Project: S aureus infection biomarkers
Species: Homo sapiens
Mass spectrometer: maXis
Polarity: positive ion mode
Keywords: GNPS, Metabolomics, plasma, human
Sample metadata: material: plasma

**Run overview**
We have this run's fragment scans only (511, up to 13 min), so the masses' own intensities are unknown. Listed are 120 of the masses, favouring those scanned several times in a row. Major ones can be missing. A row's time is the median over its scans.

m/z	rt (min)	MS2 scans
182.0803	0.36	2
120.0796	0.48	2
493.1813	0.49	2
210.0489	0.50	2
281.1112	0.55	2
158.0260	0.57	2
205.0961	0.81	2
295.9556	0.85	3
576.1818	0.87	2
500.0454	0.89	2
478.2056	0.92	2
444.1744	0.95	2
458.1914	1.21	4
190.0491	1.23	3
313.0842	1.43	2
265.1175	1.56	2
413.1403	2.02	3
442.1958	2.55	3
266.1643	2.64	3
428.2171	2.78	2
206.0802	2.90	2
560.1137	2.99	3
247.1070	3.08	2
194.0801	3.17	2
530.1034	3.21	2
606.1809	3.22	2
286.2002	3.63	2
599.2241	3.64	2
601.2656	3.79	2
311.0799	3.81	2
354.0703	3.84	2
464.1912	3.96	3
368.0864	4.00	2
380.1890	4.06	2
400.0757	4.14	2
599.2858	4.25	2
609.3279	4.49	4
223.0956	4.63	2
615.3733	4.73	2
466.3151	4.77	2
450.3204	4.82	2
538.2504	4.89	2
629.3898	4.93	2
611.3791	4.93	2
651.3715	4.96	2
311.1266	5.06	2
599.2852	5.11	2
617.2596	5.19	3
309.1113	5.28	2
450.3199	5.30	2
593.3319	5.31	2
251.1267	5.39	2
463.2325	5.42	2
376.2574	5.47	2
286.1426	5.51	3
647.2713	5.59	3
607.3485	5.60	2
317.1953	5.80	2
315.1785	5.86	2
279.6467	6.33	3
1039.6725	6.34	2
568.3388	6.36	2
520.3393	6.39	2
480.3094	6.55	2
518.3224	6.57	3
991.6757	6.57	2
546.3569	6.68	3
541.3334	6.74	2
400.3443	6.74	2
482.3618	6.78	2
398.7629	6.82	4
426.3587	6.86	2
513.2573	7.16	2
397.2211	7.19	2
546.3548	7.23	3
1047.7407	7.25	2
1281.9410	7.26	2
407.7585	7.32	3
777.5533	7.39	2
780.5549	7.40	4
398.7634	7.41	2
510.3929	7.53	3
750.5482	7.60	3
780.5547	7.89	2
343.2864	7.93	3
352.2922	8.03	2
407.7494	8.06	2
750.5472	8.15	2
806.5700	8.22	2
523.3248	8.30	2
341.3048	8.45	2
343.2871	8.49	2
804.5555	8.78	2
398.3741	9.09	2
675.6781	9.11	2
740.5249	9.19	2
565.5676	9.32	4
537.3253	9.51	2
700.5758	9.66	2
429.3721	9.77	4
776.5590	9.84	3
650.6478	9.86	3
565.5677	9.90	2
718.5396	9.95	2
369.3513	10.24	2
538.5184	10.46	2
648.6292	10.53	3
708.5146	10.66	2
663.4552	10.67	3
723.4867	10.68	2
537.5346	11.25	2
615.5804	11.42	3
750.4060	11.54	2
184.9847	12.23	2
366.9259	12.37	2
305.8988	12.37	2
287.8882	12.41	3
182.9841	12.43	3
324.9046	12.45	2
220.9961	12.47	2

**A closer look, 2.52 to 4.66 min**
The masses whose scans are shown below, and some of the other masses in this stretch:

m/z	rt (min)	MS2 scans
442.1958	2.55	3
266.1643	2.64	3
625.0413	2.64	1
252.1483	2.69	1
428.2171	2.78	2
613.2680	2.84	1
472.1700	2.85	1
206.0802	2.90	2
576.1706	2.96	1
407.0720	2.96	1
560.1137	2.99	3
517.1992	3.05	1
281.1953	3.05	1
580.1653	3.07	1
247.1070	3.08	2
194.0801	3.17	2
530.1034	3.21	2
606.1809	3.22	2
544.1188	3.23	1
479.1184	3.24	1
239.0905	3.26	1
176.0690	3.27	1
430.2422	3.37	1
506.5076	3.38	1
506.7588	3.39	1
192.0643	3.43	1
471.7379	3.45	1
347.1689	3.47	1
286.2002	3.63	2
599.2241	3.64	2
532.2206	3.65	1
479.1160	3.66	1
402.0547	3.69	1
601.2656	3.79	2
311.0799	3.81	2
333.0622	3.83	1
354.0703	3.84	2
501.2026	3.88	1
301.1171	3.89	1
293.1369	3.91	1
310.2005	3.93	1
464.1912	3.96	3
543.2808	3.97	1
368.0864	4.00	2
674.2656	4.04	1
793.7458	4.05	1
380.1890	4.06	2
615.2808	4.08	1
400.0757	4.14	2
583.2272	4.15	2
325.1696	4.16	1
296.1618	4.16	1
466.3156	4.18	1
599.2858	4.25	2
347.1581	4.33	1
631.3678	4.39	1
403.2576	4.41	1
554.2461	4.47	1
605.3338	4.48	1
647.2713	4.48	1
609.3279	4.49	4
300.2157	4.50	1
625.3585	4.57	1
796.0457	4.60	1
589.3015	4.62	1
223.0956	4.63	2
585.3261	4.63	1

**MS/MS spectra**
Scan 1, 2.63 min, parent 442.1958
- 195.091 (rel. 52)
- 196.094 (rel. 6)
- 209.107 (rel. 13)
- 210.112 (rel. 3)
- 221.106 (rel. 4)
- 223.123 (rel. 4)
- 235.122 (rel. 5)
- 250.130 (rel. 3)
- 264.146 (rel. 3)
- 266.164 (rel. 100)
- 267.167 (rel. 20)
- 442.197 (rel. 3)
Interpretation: Mass differences fit C6H8O6 to 266.164. Tentative formulas, best first: C23H28N3O6+ 0.33.

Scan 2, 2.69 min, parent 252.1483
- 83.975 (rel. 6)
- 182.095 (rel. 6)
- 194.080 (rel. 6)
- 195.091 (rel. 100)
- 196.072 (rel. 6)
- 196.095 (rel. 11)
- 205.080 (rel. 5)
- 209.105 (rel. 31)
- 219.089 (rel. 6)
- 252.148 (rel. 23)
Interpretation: Tentatively N-demethylmirtazapine, c1ccc2c(c1)Cc1cccnc1N1CCNCC21 (C16H17N3, [M+H]+).
Assigned peaks: 252.148 C16H18N3+ (precursor); 209.105 C14H13N2+ loss of C2H5N; 195.091 C13H11N2+ loss of C3H7N; 182.095 C13H12N+ loss of C3H6N2
Structure candidates for C16H17N3 [M+H]+, most likely first: N-demethylmirtazapine, c1ccc2c(c1)Cc1cccnc1N1CCNCC21 66%; Cc1cc2c3ccccc3nc-2c2n1C(C)NCC2 9%; something else 25%

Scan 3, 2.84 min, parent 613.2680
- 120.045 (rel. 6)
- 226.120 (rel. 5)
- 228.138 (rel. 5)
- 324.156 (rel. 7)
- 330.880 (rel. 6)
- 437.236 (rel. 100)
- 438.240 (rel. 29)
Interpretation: Tentative composition C24H46NaO16+. Another ion of the same compound would help confirm this.

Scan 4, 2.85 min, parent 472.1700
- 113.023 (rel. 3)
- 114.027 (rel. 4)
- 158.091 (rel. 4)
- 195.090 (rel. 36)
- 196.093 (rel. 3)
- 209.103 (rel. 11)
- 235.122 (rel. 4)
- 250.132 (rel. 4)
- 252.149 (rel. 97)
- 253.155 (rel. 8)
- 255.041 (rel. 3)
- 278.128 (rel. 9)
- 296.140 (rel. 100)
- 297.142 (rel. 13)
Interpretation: Tentatively O=C(O)C1OC(OC(=O)N2CCN3c4ncccc4Cc4ccccc4C3C2)C(O)C(O)C1O or a related isomer (C23H25N3O8, [M+H]+).
Assigned peaks: 278.128 C17H16N3O+; 252.149 C16H18N3+; 250.132 C16H16N3+; 195.090 C13H11N2+

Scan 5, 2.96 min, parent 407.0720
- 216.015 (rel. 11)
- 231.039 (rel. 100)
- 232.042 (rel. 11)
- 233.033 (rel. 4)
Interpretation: Mass differences fit C6H8O6 to 231.039. Tentative formulas, best first: C18H19N2O5S2+ 0.21.

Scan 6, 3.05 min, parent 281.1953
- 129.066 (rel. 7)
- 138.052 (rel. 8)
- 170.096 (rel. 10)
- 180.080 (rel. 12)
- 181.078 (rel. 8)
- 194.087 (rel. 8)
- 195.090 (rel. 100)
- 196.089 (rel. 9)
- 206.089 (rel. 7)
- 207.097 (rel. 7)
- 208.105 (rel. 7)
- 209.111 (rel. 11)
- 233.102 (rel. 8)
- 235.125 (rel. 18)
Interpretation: Tentative composition C14H25N4O2+. Another ion of the same compound would help confirm this. Much of the strong signal is not assigned to this ion.

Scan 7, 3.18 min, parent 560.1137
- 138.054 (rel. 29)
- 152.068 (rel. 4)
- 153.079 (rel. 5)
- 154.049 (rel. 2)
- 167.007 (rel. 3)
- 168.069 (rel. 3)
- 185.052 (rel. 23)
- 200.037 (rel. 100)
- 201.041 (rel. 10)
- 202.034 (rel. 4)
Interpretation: Tentative composition C22H24F2N3O10S+.

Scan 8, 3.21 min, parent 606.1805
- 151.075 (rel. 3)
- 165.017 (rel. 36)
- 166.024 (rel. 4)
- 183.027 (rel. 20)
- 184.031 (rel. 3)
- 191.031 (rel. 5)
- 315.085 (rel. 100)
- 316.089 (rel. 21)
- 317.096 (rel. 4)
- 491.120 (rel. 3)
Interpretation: Tentative formulas, best first: C28H32NO14+ 0.46.

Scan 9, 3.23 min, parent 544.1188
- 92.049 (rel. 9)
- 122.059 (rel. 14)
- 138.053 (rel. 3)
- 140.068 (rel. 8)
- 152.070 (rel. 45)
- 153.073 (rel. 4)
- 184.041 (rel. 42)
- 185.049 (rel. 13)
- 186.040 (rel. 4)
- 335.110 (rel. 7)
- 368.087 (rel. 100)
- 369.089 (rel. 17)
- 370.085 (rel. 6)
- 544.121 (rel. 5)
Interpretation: Mass differences fit C6H8O6 to 368.087. Small ions: 92.049 C6H6N+.

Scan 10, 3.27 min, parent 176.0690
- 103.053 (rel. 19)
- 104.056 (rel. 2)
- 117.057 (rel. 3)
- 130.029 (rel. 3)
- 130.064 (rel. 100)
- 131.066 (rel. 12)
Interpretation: Likely Indole-3-acetic acid, O=C(O)Cc1c[nH]c2ccccc12 (C10H9NO2, [M+H]+). Class: Indoles and derivatives.
Assigned peaks: 130.064 C9H8N+ indolylmethyl (quinolinium); 103.053 C8H7+ loss of C2H3NO2
Structure candidates for C10H9NO2 [M+H]+, most likely first: Indole-3-acetic acid, O=C(O)Cc1c[nH]c2ccccc12 71%; something else 29%

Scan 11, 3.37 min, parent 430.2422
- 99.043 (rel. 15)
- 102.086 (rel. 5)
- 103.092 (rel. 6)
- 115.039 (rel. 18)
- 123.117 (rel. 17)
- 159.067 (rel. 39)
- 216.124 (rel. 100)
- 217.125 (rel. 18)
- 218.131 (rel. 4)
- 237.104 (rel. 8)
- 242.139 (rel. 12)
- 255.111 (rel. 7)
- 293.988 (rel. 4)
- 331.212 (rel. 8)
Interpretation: The ion is C21H36NO8+.

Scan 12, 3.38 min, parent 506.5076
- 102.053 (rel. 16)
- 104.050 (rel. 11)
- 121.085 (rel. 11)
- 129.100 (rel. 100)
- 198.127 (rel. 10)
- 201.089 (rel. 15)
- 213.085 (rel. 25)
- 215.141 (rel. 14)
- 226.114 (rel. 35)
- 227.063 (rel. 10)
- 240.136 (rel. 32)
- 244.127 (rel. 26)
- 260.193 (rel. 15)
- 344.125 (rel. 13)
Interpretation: Small ions: 121.085 C5H13O3+, 104.050 C7H6N+, 102.053 C4H8NO2+.

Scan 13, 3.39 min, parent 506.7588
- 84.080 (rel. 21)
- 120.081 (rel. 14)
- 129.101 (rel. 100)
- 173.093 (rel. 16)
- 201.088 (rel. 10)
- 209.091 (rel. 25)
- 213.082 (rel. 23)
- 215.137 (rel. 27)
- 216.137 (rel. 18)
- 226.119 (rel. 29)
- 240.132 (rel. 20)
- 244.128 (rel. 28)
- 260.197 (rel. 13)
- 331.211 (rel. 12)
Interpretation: Small ions: 120.081 C8H10N+, 84.080 C5H10N+.

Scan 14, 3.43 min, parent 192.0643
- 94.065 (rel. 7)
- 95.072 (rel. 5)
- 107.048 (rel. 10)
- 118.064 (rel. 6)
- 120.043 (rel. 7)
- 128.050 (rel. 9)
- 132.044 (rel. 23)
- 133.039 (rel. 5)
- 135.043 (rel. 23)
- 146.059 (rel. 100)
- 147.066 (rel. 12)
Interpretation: [M+H]+ of C10H9NO3; probably 5-hydroxyindole-3-acetic acid, O=C(O)Cc1c[nH]c2ccc(O)cc12 or a near isomer. Class: Indoles and derivatives.
Assigned peaks: 146.059 C9H8NO+ loss of CH2O2; 135.043 C8H7O2+ loss of C2H3NO; 132.044 C8H6NO+ loss of C2H4O2; 128.050 C9H6N+ loss of CH2O2 + H2O; 120.043 C7H6NO+ loss of C3H4O2; 118.064 C8H8N+ loss of C2H2O3; 107.048 C7H7O+ loss of C3H3NO2; 94.065 C6H8N+ loss of C4H2O3
Structure candidates for C10H9NO3 [M+H]+, most likely first: 5-hydroxyindole-3-acetic acid, O=C(O)Cc1c[nH]c2ccc(O)cc12 49%; something else 51%

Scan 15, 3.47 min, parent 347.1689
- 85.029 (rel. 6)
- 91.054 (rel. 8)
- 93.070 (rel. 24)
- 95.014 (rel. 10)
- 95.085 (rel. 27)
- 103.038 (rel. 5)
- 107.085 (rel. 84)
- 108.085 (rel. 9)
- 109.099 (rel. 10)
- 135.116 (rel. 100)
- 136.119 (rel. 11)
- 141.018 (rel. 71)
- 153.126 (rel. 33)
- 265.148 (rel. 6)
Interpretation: C16H27O8+; most likely C16H26O8 as [M+H]+. No structure assigned.
Assigned peaks: 153.126 C10H17O+; 141.018 C6H5O4+; 135.116 C10H15+; 109.099 C8H13+; 107.085 C8H11+; 103.038 C4H7O3+; 95.085 C7H11+; 93.070 C7H9+; 91.054 C7H7+

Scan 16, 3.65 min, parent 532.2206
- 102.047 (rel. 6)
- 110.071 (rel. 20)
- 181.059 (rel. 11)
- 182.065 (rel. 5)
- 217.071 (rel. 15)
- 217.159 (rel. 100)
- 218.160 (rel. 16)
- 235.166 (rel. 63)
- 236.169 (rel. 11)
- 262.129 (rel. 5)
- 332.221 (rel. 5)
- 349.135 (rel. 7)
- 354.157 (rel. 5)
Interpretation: Tentative composition C24H38NO10S+.
Assigned peaks: 354.157 C14H28NO7S+; 262.129 C11H20NO6+; 235.166 C15H23O2+

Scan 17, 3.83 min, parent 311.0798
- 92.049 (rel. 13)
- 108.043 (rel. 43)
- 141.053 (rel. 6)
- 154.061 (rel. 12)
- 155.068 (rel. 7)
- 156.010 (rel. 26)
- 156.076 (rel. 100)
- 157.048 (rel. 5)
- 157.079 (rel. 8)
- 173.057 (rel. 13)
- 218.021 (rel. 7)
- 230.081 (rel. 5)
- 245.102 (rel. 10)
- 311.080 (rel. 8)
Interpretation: Likely Sulfadimethoxine, COc1cc(NS(=O)(=O)c2ccc(N)cc2)nc(OC)n1 (C12H14N4O4S, [M+H]+).
Assigned peaks: 311.080 C12H15N4O4S+ (precursor); 245.102 C12H13N4O2+ loss of H2O2S; 218.021 C6H8N3O4S+ (*S(=O)(=O)Nc1cc(OC)nc(OC)n1); 157.048 C7H9O4+; 156.076 C6H10N3O2+ (*Nc1cc(OC)nc(OC)n1); 156.010 C6H6NO2S+ (*S(=O)(=O)c1ccc(N)cc1); 154.061 C6H8N3O2+ (*Nc1cc(OC)nc(OC)n1); 108.043 C6H6NO+; 92.049 C6H6N+ (*c1ccc(N)cc1)
Structure candidates for C12H14N4O4S [M+H]+, most likely first: Sulfadimethoxine, COc1cc(NS(=O)(=O)c2ccc(N)cc2)nc(OC)n1 79%; sulphamoprine, COc1cc(OC)nc(NS(=O)(=O)c2ccc(N)cc2)n1 9%; Sulfadoxine, COc1ncnc(NS(=O)(=O)c2ccc(N)cc2)c1OC 5%; something else 7%

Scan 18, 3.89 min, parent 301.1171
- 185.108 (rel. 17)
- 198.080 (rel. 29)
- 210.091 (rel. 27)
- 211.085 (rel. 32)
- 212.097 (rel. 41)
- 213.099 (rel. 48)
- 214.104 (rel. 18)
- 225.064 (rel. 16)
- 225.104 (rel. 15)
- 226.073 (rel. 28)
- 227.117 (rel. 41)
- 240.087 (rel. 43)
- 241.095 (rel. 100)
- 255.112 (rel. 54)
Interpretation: C16H17N2O4+; most likely C16H16N2O4 as [M+H]+. No structure assigned. A better scan would help confirm this.
Assigned peaks: 255.112 C15H15N2O2+ loss of CH2O2; 241.095 C14H13N2O2+ loss of C2H4O2; 227.117 C14H15N2O+ loss of C2H2O3; 225.064 C13H9N2O2+ loss of C3H8O2; 213.099 C13H13N2O+ loss of C3H4O3; 211.085 C13H11N2O+ loss of C3H6O3; 210.091 C14H12NO+ loss of C2H5NO3

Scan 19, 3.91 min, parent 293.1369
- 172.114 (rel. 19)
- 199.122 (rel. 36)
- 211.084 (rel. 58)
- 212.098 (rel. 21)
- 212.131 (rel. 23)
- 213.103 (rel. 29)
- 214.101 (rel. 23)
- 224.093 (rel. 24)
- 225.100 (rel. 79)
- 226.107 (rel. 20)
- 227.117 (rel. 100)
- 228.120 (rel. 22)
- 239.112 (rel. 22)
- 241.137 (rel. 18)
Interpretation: Probably not a sample metabolite as such: calcium adduct ion, CaC10H25N2O5+.

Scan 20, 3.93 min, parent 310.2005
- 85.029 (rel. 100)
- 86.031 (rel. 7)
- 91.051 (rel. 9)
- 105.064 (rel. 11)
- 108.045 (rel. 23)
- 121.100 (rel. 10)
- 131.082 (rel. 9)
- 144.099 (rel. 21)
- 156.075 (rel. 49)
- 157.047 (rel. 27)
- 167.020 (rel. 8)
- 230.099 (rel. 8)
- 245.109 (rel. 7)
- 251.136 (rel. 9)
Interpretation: The ion is C17H28NO4+. A better scan would help confirm this.
Assigned peaks: 121.100 C9H13+; 108.045 C6H6NO+; 85.029 C4H5O2+

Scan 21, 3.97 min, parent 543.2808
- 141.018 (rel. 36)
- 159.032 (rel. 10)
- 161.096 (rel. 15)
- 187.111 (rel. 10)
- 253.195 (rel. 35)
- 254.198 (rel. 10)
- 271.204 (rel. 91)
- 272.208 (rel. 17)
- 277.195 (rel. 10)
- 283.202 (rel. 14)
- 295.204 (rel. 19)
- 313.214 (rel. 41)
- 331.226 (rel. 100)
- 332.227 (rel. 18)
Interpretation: C27H43O11+; most likely C27H42O11 as [M+H]+. No structure assigned. Class: Steroids and steroid derivatives.
Assigned peaks: 331.226 C21H31O3+; 313.214 C21H29O2+; 295.204 C21H27O+; 283.202 C20H27O+; 277.195 C21H25+; 271.204 C19H27O+; 253.195 C19H25+; 187.111 C13H15O+; 161.096 C11H13O+; 141.018 C6H5O4+
Structure candidates for C27H42O11 [M+H]+, most likely first: CC12CCC(OC3OC(C(=O)O)C(O)C(O)C3O)CC1CCC1C2C(=O)CC2(C)C1CCC2(O)C(O)CO 23%; Cortolone-3-glucuronide, CC12CC(OC3OC(C(=O)O)C(O)C(O)C3O)CCC1CCC1C2C(=O)CC2(C)C1CCC2(O)C(O)CO 13%; CC12CCC(O)CC1CCC1C2C(O)CC2(C)C1CCC2(O)C(=O)COC1OC(C(=O)O)C(O)C(O)C1O 5%; something else 59%

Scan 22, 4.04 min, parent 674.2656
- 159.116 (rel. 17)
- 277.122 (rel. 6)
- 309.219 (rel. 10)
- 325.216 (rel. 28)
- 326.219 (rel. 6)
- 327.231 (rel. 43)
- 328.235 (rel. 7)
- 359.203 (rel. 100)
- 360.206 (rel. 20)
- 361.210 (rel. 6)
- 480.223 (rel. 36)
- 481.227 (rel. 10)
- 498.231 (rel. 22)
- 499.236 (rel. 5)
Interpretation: Mass differences fit C6H8O6 to 498.231. Small ions: 159.116 C12H15+. Tentative formulas, best first: C30H44NO16+ 0.49.

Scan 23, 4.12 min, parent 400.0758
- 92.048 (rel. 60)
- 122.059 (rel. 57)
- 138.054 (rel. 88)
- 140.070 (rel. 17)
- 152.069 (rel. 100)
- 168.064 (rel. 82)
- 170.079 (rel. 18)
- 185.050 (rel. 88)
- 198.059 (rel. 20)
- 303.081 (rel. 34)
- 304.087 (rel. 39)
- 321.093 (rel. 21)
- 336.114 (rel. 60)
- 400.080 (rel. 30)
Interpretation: Likely COc1ccnc(CS(=O)(=O)c2nc3ccc(OC(F)F)cc3[nH]2)c1OC (C16H15F2N3O5S, [M+H]+). Class: Benzimidazoles.
Assigned peaks: 400.080 C16H16F2N3O5S+ (precursor); 336.114 C16H16F2N3O3+ loss of O2S; 138.054 C7H8NO2+ (*c1nccc(OC)c1OC); 92.048 C6H6N+
Structure candidates for C16H15F2N3O5S [M+H]+, most likely first: COc1ccnc(CS(=O)(=O)c2nc3ccc(OC(F)F)cc3[nH]2)c1OC 80%; something else 20%

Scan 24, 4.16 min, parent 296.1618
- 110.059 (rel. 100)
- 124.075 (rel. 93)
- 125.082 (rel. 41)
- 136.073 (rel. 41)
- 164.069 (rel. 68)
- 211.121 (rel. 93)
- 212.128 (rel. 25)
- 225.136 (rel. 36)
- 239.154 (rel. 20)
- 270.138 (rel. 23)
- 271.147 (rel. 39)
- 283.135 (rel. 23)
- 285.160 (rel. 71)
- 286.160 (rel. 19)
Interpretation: Tentative formulas, best first: C12H27NO5P+ 0.20.

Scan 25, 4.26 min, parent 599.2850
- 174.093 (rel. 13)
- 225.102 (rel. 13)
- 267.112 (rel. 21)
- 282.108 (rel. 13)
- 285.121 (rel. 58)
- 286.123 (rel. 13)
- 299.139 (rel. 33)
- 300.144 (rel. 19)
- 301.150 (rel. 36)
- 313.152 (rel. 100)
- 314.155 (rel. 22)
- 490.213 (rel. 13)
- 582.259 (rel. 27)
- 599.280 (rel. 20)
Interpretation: Tentatively C=CC1=C(C)C(=Cc2[nH]c(Cc3[nH]c(C=C4NC(=O)C(C)=C4C=C)c(C)c3CCC(=O)O)c(CCC(=O)OC)c2C)NC1=O or a related isomer (C34H38N4O6, [M+H]+). Class: Tetrapyrroles and derivatives.
Assigned peaks: 599.280 C34H39N4O6+ (precursor); 582.259 C34H36N3O6+ loss of NH3; 490.213 C31H28N3O3+; 313.152 C18H21N2O3+; 300.144 C14H22NO6+; 285.121 C16H17N2O3+; 267.112 C16H15N2O2+; 225.102 C14H13N2O+
Structure candidates for C34H38N4O6 [M+H]+, most likely first: C=CC1=C(C)C(=Cc2[nH]c(Cc3[nH]c(C=C4NC(=O)C(C)=C4C=C)c(C)c3CCC(=O)O)c(CCC(=O)OC)c2C)NC1=O 6%; C=CC1=C(C)C(=O)NC1=Cc1[nH]c(Cc2[nH]c(C=C3NC(=O)C(C)=C3C=C)c(C)c2CCC(=O)OC)c(CCC(=O)O)c1C 4%; something else 90%

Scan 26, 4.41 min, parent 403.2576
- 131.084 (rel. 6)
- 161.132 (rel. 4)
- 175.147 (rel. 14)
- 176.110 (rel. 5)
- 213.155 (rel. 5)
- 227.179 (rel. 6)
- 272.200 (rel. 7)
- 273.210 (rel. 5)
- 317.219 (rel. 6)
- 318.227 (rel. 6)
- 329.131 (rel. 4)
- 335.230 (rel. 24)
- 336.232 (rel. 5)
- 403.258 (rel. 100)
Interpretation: Likely Mandelicacidbenzylester, CC(C)(NC(=O)C1CCC2C3CCC4NC(=O)C=CC4(C)C3CCC12C)C(=O)O (C23H34N2O4, [M+H]+). A better scan would help confirm this.
Assigned peaks: 403.258 C23H35N2O4+ (precursor); 335.230 C19H31N2O3+ loss of C4H4O; 317.219 C19H29N2O2+ (*NC(=O)C1CCC2C3CCC4NC(=O)C=CC4(C)C3CCC12C); 272.200 C18H26NO+ (*C1CCC2C3CCC4NC(=O)C=CC4(C)C3CCC12C); 227.179 C17H23+; 175.147 C13H19+; 161.132 C12H17+; 131.084 C10H11+
Structure candidates for C23H34N2O4 [M+H]+, most likely first: Mandelicacidbenzylester, CC(C)(NC(=O)C1CCC2C3CCC4NC(=O)C=CC4(C)C3CCC12C)C(=O)O 71%; something else 29%

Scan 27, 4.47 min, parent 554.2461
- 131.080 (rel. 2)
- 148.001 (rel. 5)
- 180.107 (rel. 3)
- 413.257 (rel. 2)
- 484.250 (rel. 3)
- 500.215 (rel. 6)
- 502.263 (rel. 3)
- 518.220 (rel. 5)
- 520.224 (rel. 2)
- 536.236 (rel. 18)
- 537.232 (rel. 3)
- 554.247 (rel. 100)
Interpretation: Mass differences fit H2O to 536.236, 2 H2O to 518.220, 3 H2O to 500.215.

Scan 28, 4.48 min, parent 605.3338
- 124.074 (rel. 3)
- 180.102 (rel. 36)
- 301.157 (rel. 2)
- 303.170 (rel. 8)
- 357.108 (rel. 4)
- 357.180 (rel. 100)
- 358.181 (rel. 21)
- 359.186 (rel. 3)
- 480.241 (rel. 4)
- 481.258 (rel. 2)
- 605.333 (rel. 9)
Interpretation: C34H45N4O6+; most likely C34H44N4O6 as [M+H]+. No structure assigned. Class: Tetrapyrroles and derivatives.
Assigned peaks: 605.333 C34H45N4O6+ (precursor); 180.102 C10H14NO2+
Structure candidates for C34H44N4O6 [M+H]+, most likely first: C=CC1=C(C)C(Cc2[nH]c(CC3N=C(CC4NC(=O)C(C)C4=CC)C(C)=C3CCC(=O)O)c(CCC(=O)OC)c2C)NC1=O 14%; something else 86%

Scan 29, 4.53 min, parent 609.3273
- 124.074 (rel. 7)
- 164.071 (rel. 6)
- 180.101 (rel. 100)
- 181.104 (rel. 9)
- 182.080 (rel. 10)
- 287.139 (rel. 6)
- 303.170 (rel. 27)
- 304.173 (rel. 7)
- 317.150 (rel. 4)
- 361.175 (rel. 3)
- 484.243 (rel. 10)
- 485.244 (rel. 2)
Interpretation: C33H45N4O7+; most likely C33H44N4O7 as [M+H]+. No structure assigned.
Assigned peaks: 182.080 C9H12NO3+; 180.101 C10H14NO2+; 164.071 C9H10NO2+

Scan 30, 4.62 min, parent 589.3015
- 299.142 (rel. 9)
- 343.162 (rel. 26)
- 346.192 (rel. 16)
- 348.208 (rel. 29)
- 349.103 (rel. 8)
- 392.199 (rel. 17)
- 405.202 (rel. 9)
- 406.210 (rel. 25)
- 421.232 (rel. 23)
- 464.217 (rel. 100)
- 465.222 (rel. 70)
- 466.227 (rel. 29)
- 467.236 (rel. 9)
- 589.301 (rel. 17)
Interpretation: C33H41N4O6+; most likely C33H40N4O6 as [M+H]+. No structure assigned. Class: Tetrapyrroles and derivatives.
Assigned peaks: 589.301 C33H41N4O6+ (precursor); 467.236 C28H35O6+; 465.222 C28H33O6+; 392.199 C28H26NO+; 349.103 C21H17O5+; 346.192 C22H24N3O+; 299.142 C22H19O+
Structure candidates for C33H40N4O6 [M+H]+, most likely first: CC=C1C(=CC2=NC(=Cc3[nH]c(CC4NC(=O)C(CC)=C4C)c(C)c3CCC(=O)O)C(CCC(=O)O)=C2C)NC(=O)C1C (in silico) 13%; something else 87%

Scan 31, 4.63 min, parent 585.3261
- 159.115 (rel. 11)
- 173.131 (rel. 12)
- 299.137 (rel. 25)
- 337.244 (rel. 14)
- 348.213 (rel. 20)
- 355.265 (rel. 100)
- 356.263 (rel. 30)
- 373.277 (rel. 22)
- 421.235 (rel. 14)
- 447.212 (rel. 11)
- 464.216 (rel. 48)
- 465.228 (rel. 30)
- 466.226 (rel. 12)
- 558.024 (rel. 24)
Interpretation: C30H49O11+; most likely C30H48O11 as [M+H]+. No structure assigned.

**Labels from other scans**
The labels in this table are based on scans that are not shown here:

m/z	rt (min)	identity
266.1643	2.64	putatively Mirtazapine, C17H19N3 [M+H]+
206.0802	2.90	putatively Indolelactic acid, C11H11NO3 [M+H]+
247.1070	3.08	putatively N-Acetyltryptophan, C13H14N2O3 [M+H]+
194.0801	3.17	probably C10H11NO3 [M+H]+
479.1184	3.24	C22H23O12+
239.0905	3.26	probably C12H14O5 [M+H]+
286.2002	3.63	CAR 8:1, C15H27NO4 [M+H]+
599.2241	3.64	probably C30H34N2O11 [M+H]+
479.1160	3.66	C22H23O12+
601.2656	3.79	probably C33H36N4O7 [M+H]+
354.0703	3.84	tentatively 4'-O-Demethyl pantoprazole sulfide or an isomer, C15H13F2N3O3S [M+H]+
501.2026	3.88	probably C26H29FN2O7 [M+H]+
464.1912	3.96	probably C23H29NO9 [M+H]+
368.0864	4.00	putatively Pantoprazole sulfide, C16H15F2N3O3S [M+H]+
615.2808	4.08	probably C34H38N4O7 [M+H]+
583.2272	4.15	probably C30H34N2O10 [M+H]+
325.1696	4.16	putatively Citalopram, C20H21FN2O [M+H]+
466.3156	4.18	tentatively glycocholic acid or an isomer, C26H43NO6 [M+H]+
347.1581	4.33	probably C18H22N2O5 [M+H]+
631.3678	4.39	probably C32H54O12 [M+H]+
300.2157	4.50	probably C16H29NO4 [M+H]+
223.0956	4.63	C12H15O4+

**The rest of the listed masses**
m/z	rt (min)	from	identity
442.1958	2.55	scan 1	not assigned
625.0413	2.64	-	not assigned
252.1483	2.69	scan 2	tentatively N-demethylmirtazapine, C16H17N3 [M+H]+
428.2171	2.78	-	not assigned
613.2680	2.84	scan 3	tentatively C24H46NaO16+
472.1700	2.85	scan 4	tentatively O=C(O)C1OC(OC(=O)N2CCN3c4ncccc4Cc4ccccc4C3C2)C(O)C(O)C1O or an isomer, C23H25N3O8 [M+H]+
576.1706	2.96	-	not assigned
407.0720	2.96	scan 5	not assigned
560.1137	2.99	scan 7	tentatively C22H24F2N3O10S+
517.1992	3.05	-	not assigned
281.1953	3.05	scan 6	tentatively C14H25N4O2+ (the spectrum may be mixed)
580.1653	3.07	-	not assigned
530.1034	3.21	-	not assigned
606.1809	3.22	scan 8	not assigned
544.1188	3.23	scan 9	not assigned
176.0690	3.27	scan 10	likely Indole-3-acetic acid, C10H9NO2 [M+H]+
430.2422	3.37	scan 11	probably C21H36NO8+
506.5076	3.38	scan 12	not assigned
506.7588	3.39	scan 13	not assigned
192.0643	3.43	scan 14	likely 5-hydroxyindole-3-acetic acid or an isomer, C10H9NO3 [M+H]+
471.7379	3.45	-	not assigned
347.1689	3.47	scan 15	probably C16H26O8 [M+H]+
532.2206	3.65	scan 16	tentatively C24H38NO10S+
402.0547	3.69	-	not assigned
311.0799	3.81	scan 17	likely Sulfadimethoxine, C12H14N4O4S [M+H]+, often an added standard
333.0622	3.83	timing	probably [M+Na]+ of the molecule that gives 311.0799 (likely Sulfadimethoxine), often an added standard
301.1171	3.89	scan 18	probably C16H16N2O4 [M+H]+
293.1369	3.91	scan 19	probably a calcium adduct ion
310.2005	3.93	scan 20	probably C17H28NO4+
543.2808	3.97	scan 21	probably C27H42O11 [M+H]+
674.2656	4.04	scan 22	not assigned
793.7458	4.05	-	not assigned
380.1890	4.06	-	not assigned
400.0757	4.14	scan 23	likely COc1ccnc(CS(=O)(=O)c2nc3ccc(OC(F)F)cc3[nH]2)c1OC, C16H15F2N3O5S [M+H]+
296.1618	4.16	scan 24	not assigned
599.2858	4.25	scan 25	tentatively C=CC1=C(C)C(=Cc2[nH]c(Cc3[nH]c(C=C4NC(=O)C(C)=C4C=C)c(C)c3CCC(=O)O)c(CCC(=O)OC)c2C)NC1=O or an isomer, C34H38N4O6 [M+H]+
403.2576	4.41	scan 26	likely Mandelicacidbenzylester, C23H34N2O4 [M+H]+
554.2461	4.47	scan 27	not assigned
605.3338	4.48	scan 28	probably C34H44N4O6 [M+H]+
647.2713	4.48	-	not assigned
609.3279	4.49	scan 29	probably C33H44N4O7 [M+H]+
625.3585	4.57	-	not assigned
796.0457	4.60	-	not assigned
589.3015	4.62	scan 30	probably C33H40N4O6 [M+H]+
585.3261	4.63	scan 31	probably C30H48O11 [M+H]+

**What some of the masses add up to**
- At 3.81 min, 2 masses probably come from one molecule, likely Sulfadimethoxine (C12H14N4O4S), often an added standard: 311.0799 [M+H]+ and 333.0622 [M+Na]+.